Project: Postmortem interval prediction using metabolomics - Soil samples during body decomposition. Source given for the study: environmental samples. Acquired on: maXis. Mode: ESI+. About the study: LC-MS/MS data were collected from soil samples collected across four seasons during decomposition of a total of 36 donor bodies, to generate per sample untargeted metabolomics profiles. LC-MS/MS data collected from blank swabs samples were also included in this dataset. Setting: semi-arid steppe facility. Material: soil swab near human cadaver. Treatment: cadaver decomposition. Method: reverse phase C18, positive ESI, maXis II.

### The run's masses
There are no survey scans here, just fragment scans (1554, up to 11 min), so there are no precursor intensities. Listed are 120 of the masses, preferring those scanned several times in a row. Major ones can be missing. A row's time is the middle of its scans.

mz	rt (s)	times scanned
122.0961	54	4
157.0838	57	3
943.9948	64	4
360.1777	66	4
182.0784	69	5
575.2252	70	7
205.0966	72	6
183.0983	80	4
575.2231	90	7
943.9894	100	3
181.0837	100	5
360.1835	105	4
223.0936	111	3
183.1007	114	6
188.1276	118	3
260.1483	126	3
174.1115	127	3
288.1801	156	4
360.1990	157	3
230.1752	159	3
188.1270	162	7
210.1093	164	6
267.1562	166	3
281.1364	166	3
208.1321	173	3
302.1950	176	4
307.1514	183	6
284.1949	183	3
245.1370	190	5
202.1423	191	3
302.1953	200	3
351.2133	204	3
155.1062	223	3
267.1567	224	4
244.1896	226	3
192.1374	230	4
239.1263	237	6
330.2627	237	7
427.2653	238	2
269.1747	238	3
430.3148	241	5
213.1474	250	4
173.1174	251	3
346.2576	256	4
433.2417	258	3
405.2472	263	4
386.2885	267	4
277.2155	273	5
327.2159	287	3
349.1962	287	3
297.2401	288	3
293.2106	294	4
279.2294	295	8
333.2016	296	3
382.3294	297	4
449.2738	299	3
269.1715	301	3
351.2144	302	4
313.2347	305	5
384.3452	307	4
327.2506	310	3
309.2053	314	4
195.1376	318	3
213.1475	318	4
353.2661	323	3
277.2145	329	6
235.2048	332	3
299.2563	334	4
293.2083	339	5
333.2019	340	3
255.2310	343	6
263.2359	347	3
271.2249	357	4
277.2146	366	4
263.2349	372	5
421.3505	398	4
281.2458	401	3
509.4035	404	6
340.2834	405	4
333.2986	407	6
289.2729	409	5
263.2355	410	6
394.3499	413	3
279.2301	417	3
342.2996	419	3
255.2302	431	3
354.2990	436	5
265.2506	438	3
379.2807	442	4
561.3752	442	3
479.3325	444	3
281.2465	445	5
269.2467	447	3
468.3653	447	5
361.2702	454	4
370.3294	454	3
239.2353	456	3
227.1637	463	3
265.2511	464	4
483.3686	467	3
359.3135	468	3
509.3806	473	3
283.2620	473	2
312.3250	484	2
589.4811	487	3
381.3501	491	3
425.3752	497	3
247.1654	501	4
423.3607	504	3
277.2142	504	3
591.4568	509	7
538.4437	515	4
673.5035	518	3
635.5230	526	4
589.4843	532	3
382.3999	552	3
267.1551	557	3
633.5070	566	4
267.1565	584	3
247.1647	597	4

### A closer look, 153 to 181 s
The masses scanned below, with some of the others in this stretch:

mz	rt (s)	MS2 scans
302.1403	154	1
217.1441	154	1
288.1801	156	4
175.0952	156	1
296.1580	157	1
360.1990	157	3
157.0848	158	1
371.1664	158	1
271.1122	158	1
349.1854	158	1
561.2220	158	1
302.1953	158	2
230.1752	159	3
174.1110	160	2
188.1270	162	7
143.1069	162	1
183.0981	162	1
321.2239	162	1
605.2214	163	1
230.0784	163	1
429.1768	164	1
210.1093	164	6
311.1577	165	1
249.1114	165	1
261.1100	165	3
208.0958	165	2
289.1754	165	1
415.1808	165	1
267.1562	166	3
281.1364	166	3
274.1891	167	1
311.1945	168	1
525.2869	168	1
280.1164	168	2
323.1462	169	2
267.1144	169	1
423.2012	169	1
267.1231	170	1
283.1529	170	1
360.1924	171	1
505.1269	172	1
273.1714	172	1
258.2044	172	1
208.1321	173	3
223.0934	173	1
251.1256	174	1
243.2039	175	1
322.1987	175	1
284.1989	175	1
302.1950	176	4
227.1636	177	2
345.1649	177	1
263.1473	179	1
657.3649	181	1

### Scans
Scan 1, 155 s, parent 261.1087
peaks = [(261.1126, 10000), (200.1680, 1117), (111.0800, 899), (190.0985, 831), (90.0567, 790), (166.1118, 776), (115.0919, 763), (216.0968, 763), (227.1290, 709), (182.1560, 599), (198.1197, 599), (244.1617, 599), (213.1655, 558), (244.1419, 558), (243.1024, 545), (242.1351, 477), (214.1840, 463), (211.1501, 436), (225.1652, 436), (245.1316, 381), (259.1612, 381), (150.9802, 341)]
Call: The ion is C13H18NaO4+. This ion alone may not settle the call.

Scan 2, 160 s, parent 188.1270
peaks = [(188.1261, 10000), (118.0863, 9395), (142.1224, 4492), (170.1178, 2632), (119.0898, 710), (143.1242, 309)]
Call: Likely formula C9H17NO3 ([M+H]+, ion C9H18NO3+). Estimated probability 0.99.
Assigned peaks:
- 118.0863: C5H12NO2+ (C4H6O lost)
- 142.1224: C8H16NO+ (CH2O2 lost)
- 170.1178: C9H16NO2+ (H2O lost)
- 188.1261: C9H18NO3+ (precursor)

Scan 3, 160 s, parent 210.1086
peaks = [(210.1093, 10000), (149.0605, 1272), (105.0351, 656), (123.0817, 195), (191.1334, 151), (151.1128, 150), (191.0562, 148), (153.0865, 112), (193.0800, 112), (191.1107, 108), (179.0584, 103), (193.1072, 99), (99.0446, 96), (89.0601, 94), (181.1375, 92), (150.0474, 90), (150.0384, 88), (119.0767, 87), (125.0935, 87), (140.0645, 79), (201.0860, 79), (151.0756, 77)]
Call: Comes out with scan 2, and together they fit one molecule, C9H17NO3, as [M+H]+ there and [M+Na]+ here. The ion is then C9H17NNaO3+.

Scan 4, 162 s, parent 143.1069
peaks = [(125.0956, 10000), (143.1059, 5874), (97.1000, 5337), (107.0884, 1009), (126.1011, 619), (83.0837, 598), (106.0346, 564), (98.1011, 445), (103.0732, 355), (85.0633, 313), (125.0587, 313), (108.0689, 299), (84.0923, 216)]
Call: Likely formula C8H14O2 ([M+H]+, ion C8H15O2+). Estimated probability 0.98. Likely class: Lactones.
Assigned peaks:
- 83.0837: C6H11+ (C2H4O2 lost)
- 97.1000: C7H13+ (CH2O2 lost)
- 125.0956: C8H13O+ (H2O lost)
- 143.1059: C8H15O2+ (precursor)
Candidates for C8H14O2 [M+H]+, with the chance of each:
- CCCC1CCCC(=O)O1 21%
- gamma-Octanolactone, CCCCC1CCC(=O)O1 12%
- none of these 67%

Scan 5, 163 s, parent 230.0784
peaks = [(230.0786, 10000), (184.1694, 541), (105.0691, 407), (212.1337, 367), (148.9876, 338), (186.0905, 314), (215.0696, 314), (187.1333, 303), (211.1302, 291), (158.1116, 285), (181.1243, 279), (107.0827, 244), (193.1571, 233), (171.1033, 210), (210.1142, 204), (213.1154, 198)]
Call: The ion is C11H13NNaO3+. This ion alone may not settle the call.

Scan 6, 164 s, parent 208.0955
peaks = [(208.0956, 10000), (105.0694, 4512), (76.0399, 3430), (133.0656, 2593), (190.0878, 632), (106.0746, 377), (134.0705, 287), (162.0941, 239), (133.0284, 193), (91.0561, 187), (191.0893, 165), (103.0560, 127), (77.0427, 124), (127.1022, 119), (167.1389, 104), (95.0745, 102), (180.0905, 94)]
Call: [M+H]+, C11H13NO3, O=C(O)CNC(=O)CCc1ccccc1, Phenylpropionylglycine [level 2] A positional isomer or stereoisomer could give the same spectrum.
Assigned peaks:
- 76.0399: C2H6NO2+ (C9H8O lost)
- 105.0694: C8H9+ from *CCc1ccccc1
- 133.0656: C9H9O+ from *C(=O)CCc1ccccc1
- 190.0878: C11H12NO2+ (H2O lost)
- 208.0956: C11H14NO3+ (precursor)

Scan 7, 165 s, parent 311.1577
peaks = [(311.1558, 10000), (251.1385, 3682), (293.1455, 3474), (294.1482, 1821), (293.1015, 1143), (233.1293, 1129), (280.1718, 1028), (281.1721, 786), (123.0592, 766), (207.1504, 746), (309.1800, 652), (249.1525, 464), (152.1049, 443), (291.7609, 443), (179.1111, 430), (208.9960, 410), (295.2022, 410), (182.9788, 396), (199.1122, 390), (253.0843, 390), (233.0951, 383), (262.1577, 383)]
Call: Precursor loses H2O to 293.1455, C2H4O2 to 251.1385.

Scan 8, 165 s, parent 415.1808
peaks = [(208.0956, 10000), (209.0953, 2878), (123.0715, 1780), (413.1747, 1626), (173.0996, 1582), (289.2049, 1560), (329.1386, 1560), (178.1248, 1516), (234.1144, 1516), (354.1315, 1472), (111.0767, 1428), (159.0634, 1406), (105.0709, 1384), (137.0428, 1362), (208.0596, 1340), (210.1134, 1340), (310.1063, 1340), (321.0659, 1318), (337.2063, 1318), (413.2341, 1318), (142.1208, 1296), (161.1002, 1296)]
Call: [2M+H]+ of C11H13NO3; best candidate, uncertain: Phenylpropionylglycine, O=C(O)CNC(=O)CCc1ccccc1. This ion alone may not settle the call. Estimated probability 0.50.
Assigned peaks:
- 105.0709: C8H9+
- 137.0428: C4H9O5+
- 142.1208: C8H16NO+
- 159.0634: C7H11O4+
- 208.0596: C10H10NO4+
- 208.0956: C11H14NO3+
- 209.0953: C15H13O+
- 210.1134: C11H16NO3+
- 234.1144: C13H16NO3+ (C9H11NO3 lost)
- 310.1063: C18H16NO4+ (C4H11NO2 lost)
- 329.1386: C19H21O5+ (C3H6N2O lost)
- 354.1315: C20H20NO5+ (C2H7NO lost)

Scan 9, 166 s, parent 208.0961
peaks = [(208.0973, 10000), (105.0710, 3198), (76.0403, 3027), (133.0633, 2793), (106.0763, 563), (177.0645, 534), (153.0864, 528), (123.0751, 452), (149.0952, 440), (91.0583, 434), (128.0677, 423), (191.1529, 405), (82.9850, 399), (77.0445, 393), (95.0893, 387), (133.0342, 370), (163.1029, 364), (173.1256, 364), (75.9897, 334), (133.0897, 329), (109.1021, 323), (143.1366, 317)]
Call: Likely formula C11H13NO3 ([M+H]+, ion C11H14NO3+). Estimated probability 0.95.
Assigned peaks:
- 76.0403: C2H6NO2+ (C9H8O lost)
- 105.0710: C8H9+ (C3H5NO3 lost)
- 109.1021: C8H13+ (C3HNO3 lost)
- 133.0633: C9H9O+ (C2H5NO2 lost)
- 149.0952: C10H13O+ (CHNO2 lost)
- 208.0973: C11H14NO3+ (precursor)
Candidates for C11H13NO3 [M+H]+, with the chance of each:
- Phenylpropionylglycine, O=C(O)CNC(=O)CCc1ccccc1 21%
- none of these 79%

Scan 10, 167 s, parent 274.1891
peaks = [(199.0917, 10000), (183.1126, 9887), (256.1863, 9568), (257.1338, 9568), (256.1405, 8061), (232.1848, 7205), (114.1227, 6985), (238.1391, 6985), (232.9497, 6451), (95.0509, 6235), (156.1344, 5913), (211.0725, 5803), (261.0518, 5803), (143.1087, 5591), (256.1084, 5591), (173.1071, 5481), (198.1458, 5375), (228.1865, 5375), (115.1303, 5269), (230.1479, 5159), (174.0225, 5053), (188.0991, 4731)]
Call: Precursor loses CH2O2 to 228.1865. Fragments with one fitting formula: 95.0509 C6H7O+.

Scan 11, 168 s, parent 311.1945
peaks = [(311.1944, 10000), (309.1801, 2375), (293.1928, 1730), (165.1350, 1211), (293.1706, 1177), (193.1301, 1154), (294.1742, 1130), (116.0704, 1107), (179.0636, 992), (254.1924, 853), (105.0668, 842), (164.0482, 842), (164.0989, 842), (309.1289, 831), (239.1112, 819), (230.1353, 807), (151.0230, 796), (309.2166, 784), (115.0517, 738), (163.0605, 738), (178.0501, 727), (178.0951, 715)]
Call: Precursor loses C6H10O4 to 165.1350. Fragments with one fitting formula: 116.0704 C5H10NO2+.

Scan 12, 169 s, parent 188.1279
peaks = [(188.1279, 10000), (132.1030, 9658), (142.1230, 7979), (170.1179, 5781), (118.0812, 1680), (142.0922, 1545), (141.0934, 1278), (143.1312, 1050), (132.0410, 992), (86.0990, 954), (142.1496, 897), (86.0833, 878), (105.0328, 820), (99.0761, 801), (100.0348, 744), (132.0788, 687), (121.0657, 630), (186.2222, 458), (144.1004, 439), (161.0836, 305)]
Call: Likely formula C9H17NO3 ([M+H]+, ion C9H18NO3+). Estimated probability 0.93.
Assigned peaks:
- 121.0657: C8H9O+
- 132.1030: C6H14NO2+ (C3H4O lost)
- 142.1230: C8H16NO+ (CH2O2 lost)
- 144.1004: C7H14NO2+ (C2H4O lost)
- 170.1179: C9H16NO2+ (H2O lost)
- 188.1279: C9H18NO3+ (precursor)

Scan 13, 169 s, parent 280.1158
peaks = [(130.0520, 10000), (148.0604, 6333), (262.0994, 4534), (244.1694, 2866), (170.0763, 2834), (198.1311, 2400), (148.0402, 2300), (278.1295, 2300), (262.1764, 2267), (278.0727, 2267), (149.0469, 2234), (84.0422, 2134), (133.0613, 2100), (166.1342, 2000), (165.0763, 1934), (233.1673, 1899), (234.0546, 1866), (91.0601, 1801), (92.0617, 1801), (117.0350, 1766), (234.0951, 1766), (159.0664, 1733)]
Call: The ion is C14H18NO5+. A better scan would help confirm this.

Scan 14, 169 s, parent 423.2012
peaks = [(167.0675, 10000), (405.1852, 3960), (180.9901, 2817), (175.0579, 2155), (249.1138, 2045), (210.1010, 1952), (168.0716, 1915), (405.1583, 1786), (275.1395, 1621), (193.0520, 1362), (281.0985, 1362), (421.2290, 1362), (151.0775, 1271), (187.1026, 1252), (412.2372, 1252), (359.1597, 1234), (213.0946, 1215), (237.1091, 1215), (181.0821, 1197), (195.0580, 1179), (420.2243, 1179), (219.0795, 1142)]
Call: Tentative composition C22H31O8+. A better scan would help confirm this. Much of the strong signal is not assigned to this ion.

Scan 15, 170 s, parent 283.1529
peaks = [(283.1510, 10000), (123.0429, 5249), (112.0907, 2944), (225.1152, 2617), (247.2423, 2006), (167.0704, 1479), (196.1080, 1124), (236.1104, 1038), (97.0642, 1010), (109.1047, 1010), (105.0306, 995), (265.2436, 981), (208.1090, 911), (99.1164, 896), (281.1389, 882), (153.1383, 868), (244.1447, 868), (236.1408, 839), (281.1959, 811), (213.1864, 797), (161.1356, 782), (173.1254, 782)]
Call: Fragments with one fitting formula: 99.1164 C7H15+.

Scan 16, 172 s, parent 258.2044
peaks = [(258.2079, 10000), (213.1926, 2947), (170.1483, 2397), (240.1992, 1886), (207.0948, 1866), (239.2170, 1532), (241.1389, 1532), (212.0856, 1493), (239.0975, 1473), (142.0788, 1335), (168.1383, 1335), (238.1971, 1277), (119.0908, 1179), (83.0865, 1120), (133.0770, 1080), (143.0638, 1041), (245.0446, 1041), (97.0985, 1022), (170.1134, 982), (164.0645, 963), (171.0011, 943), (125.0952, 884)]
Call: Precursor loses HF to 238.1971. Fragments with one fitting formula: 83.0865 C6H11+.

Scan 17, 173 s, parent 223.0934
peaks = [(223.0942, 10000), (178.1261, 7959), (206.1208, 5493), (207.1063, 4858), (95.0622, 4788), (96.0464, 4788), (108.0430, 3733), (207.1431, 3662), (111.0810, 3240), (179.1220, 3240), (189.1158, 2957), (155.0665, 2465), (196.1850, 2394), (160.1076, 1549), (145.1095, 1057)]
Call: The ion is C10H16NaO4+. This ion alone may not settle the call. Much of the strong signal is not assigned to this ion.

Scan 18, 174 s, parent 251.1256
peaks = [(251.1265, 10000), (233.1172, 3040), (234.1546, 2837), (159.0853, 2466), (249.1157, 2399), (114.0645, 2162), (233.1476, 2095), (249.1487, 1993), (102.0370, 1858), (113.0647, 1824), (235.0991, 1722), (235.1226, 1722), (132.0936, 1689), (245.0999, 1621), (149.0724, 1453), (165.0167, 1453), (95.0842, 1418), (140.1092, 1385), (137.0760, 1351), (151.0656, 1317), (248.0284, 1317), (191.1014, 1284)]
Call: Precursor loses H2O to 233.1172. Fragments with one fitting formula: 114.0645 C4H8N3O+.

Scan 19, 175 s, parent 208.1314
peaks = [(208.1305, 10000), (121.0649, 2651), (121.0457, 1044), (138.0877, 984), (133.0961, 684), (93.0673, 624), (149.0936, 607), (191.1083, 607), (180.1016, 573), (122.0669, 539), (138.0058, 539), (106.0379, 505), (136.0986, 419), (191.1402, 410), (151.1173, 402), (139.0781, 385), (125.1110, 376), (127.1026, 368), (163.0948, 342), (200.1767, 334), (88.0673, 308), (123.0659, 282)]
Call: Tentative composition C12H18NO2+.

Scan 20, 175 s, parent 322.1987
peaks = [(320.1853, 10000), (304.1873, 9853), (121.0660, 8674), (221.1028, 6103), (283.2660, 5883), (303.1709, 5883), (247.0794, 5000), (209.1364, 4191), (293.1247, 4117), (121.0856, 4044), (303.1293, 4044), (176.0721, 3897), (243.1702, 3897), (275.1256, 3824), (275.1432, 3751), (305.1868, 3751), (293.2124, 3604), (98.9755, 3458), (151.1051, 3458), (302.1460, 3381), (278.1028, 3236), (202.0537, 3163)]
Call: Precursor loses H2O to 304.1873. Tentative formulas, best first: C18H28NO4+ 0.72. The first would be C18H27NO4 as [M+H]+. If C18H28NO4+: fragments: 304.1873 C18H26NO3+, 176.0721 C10H10NO2+, 121.0856 C5H13O3+, 121.0660 C8H9O+.

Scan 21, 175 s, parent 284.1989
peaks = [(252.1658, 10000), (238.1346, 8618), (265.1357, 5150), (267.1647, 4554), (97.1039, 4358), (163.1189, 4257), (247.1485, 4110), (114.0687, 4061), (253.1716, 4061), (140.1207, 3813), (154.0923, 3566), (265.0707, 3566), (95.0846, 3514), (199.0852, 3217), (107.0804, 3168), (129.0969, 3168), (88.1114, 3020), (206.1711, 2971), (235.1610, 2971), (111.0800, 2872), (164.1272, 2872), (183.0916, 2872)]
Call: Fragments with one fitting formula: 164.1272 C7H18NO3+, 88.1114 C5H14N+.

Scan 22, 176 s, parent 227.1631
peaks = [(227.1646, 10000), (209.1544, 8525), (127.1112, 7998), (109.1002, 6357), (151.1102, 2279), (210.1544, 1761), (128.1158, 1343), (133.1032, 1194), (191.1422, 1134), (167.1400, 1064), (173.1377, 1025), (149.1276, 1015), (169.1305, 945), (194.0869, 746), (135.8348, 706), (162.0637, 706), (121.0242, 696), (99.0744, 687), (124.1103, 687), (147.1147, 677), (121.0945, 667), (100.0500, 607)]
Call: Likely formula C13H22O3 ([M+H]+, ion C13H23O3+). Estimated probability 0.91.
Assigned peaks:
- 109.1002: C8H13+ (C5H10O3 lost)
- 127.1112: C8H15O+ (C5H8O2 lost)
- 151.1102: C10H15O+ (C3H8O2 lost)
- 191.1422: C13H19O+ (2 H2O lost)
- 209.1544: C13H21O2+ (H2O lost)
- 227.1646: C13H23O3+ (precursor)

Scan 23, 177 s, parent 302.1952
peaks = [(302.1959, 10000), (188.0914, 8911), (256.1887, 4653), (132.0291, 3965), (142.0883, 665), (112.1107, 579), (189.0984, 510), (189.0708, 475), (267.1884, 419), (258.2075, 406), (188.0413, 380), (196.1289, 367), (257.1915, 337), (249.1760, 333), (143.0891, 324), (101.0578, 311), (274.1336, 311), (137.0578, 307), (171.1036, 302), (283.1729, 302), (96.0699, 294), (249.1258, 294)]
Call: Tentative composition C15H28NO5+. Estimated probability 0.60.
Assigned peaks:
- 112.1107: C7H14N+ (C8H14O5 lost)
- 132.0291: C4H6NO4+ (C11H22O lost)
- 188.0914: C8H14NO4+ (C7H14O lost)
- 256.1887: C14H26NO3+ (CH2O2 lost)
- 258.2075: C14H28NO3+ (CO2 lost)
- 302.1959: C15H28NO5+ (precursor)

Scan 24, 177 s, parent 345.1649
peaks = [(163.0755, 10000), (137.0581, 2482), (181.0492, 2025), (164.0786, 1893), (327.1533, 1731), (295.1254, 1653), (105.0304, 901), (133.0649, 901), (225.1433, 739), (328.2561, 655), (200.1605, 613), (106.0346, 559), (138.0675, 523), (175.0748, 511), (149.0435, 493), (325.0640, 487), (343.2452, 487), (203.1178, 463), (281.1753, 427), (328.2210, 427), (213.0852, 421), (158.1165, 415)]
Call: Likely formula C20H24O5 ([M+H]+, ion C20H25O5+). A better scan would help confirm this. Estimated probability 0.83.
Assigned peaks:
- 133.0649: C9H9O+
- 137.0581: C8H9O2+
- 149.0435: C5H9O5+ (C15H16 lost)
- 163.0755: C10H11O2+ (C10H14O3 lost)
- 175.0748: C11H11O2+ (C9H14O3 lost)
- 181.0492: C9H9O4+ (C11H16O lost)
Candidates, with the chance of each:
- Secoisolariciresinol, COc1cc(CC(CO)C(CO)Cc2ccc(O)c(OC)c2)ccc1O as [M+H-H2O]+ 15%
- 3,4-Divanillyltetrahydrofuran, COc1cc(CC2COCC2Cc2ccc(O)c(OC)c2)ccc1O as [M+H]+ 10%
- none of these 75%

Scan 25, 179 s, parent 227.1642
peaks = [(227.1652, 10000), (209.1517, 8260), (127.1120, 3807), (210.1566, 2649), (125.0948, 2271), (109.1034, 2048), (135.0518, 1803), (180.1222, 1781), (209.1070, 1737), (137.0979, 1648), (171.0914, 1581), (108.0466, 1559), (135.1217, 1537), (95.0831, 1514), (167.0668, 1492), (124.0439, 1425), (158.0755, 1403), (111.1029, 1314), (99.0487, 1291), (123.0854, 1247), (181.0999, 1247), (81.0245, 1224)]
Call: Tentative composition C13H23O3+.

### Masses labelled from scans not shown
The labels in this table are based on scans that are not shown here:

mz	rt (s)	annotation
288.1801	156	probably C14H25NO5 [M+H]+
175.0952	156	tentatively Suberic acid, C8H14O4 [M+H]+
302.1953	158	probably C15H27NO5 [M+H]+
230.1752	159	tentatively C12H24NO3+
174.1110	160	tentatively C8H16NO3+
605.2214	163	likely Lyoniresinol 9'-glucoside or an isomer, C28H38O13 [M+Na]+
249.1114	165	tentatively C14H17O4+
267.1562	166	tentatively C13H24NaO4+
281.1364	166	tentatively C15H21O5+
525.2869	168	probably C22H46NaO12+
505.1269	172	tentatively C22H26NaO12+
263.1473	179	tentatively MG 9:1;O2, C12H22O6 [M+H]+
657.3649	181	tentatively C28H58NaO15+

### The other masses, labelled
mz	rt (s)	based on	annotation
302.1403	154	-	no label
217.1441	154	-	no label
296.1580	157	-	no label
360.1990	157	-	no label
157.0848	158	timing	probably [M+H-H2O]+ of the molecule that gives 175.0952 (tentatively Suberic acid)
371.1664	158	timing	probably [2M+Na]+ of the molecule that gives 175.0952 (tentatively Suberic acid)
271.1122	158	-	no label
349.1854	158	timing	probably [2M+H]+ of the molecule that gives 175.0952 (tentatively Suberic acid)
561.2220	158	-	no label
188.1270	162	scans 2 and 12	probably C9H17NO3 [M+H]+
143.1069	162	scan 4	probably C8H14O2 [M+H]+
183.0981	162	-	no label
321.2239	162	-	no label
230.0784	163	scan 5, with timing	probably [M+Na]+ of the molecule that gives 208.0958 (putatively Phenylpropionylglycine)
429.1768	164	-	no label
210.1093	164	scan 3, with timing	probably [M+Na]+ of the molecule that gives 188.1270 (C9H17NO3)
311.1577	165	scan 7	no label
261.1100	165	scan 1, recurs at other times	probably C13H18NaO4+ (perhaps background, or a peak's tail)
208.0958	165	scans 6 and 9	putatively Phenylpropionylglycine, C11H13NO3 [M+H]+
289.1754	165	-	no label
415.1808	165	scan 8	tentatively Phenylpropionylglycine, C11H13NO3 [2M+H]+
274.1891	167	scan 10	no label
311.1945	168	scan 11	no label
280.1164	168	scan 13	probably C14H18NO5+
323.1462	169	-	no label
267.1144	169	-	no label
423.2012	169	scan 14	tentatively C22H31O8+ (the spectrum may be mixed)
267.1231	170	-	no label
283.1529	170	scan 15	no label
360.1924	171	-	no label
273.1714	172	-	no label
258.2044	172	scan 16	no label
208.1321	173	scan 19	tentatively C12H18NO2+
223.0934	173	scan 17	probably C10H16NaO4+ (the spectrum may be mixed)
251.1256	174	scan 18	no label
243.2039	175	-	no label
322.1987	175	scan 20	no label
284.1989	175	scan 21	no label
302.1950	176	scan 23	tentatively C15H28NO5+
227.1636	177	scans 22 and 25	probably C13H22O3 [M+H]+
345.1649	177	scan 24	probably C20H24O5 [M+H]+

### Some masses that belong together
- At 156 s, 4 masses probably come from one molecule, tentatively Suberic acid (C8H14O4): 175.0952 [M+H]+, 157.0848 [M+H-H2O]+, 349.1854 [2M+H]+ and 371.1664 [2M+Na]+.
- At 162 s, 2 masses probably come from one molecule, C9H17NO3: 188.1270 [M+H]+ and 210.1093 [M+Na]+.
- At 165 s, 2 masses probably come from one molecule, putatively Phenylpropionylglycine (C11H13NO3): 208.0958 [M+H]+ and 230.0784 [M+Na]+.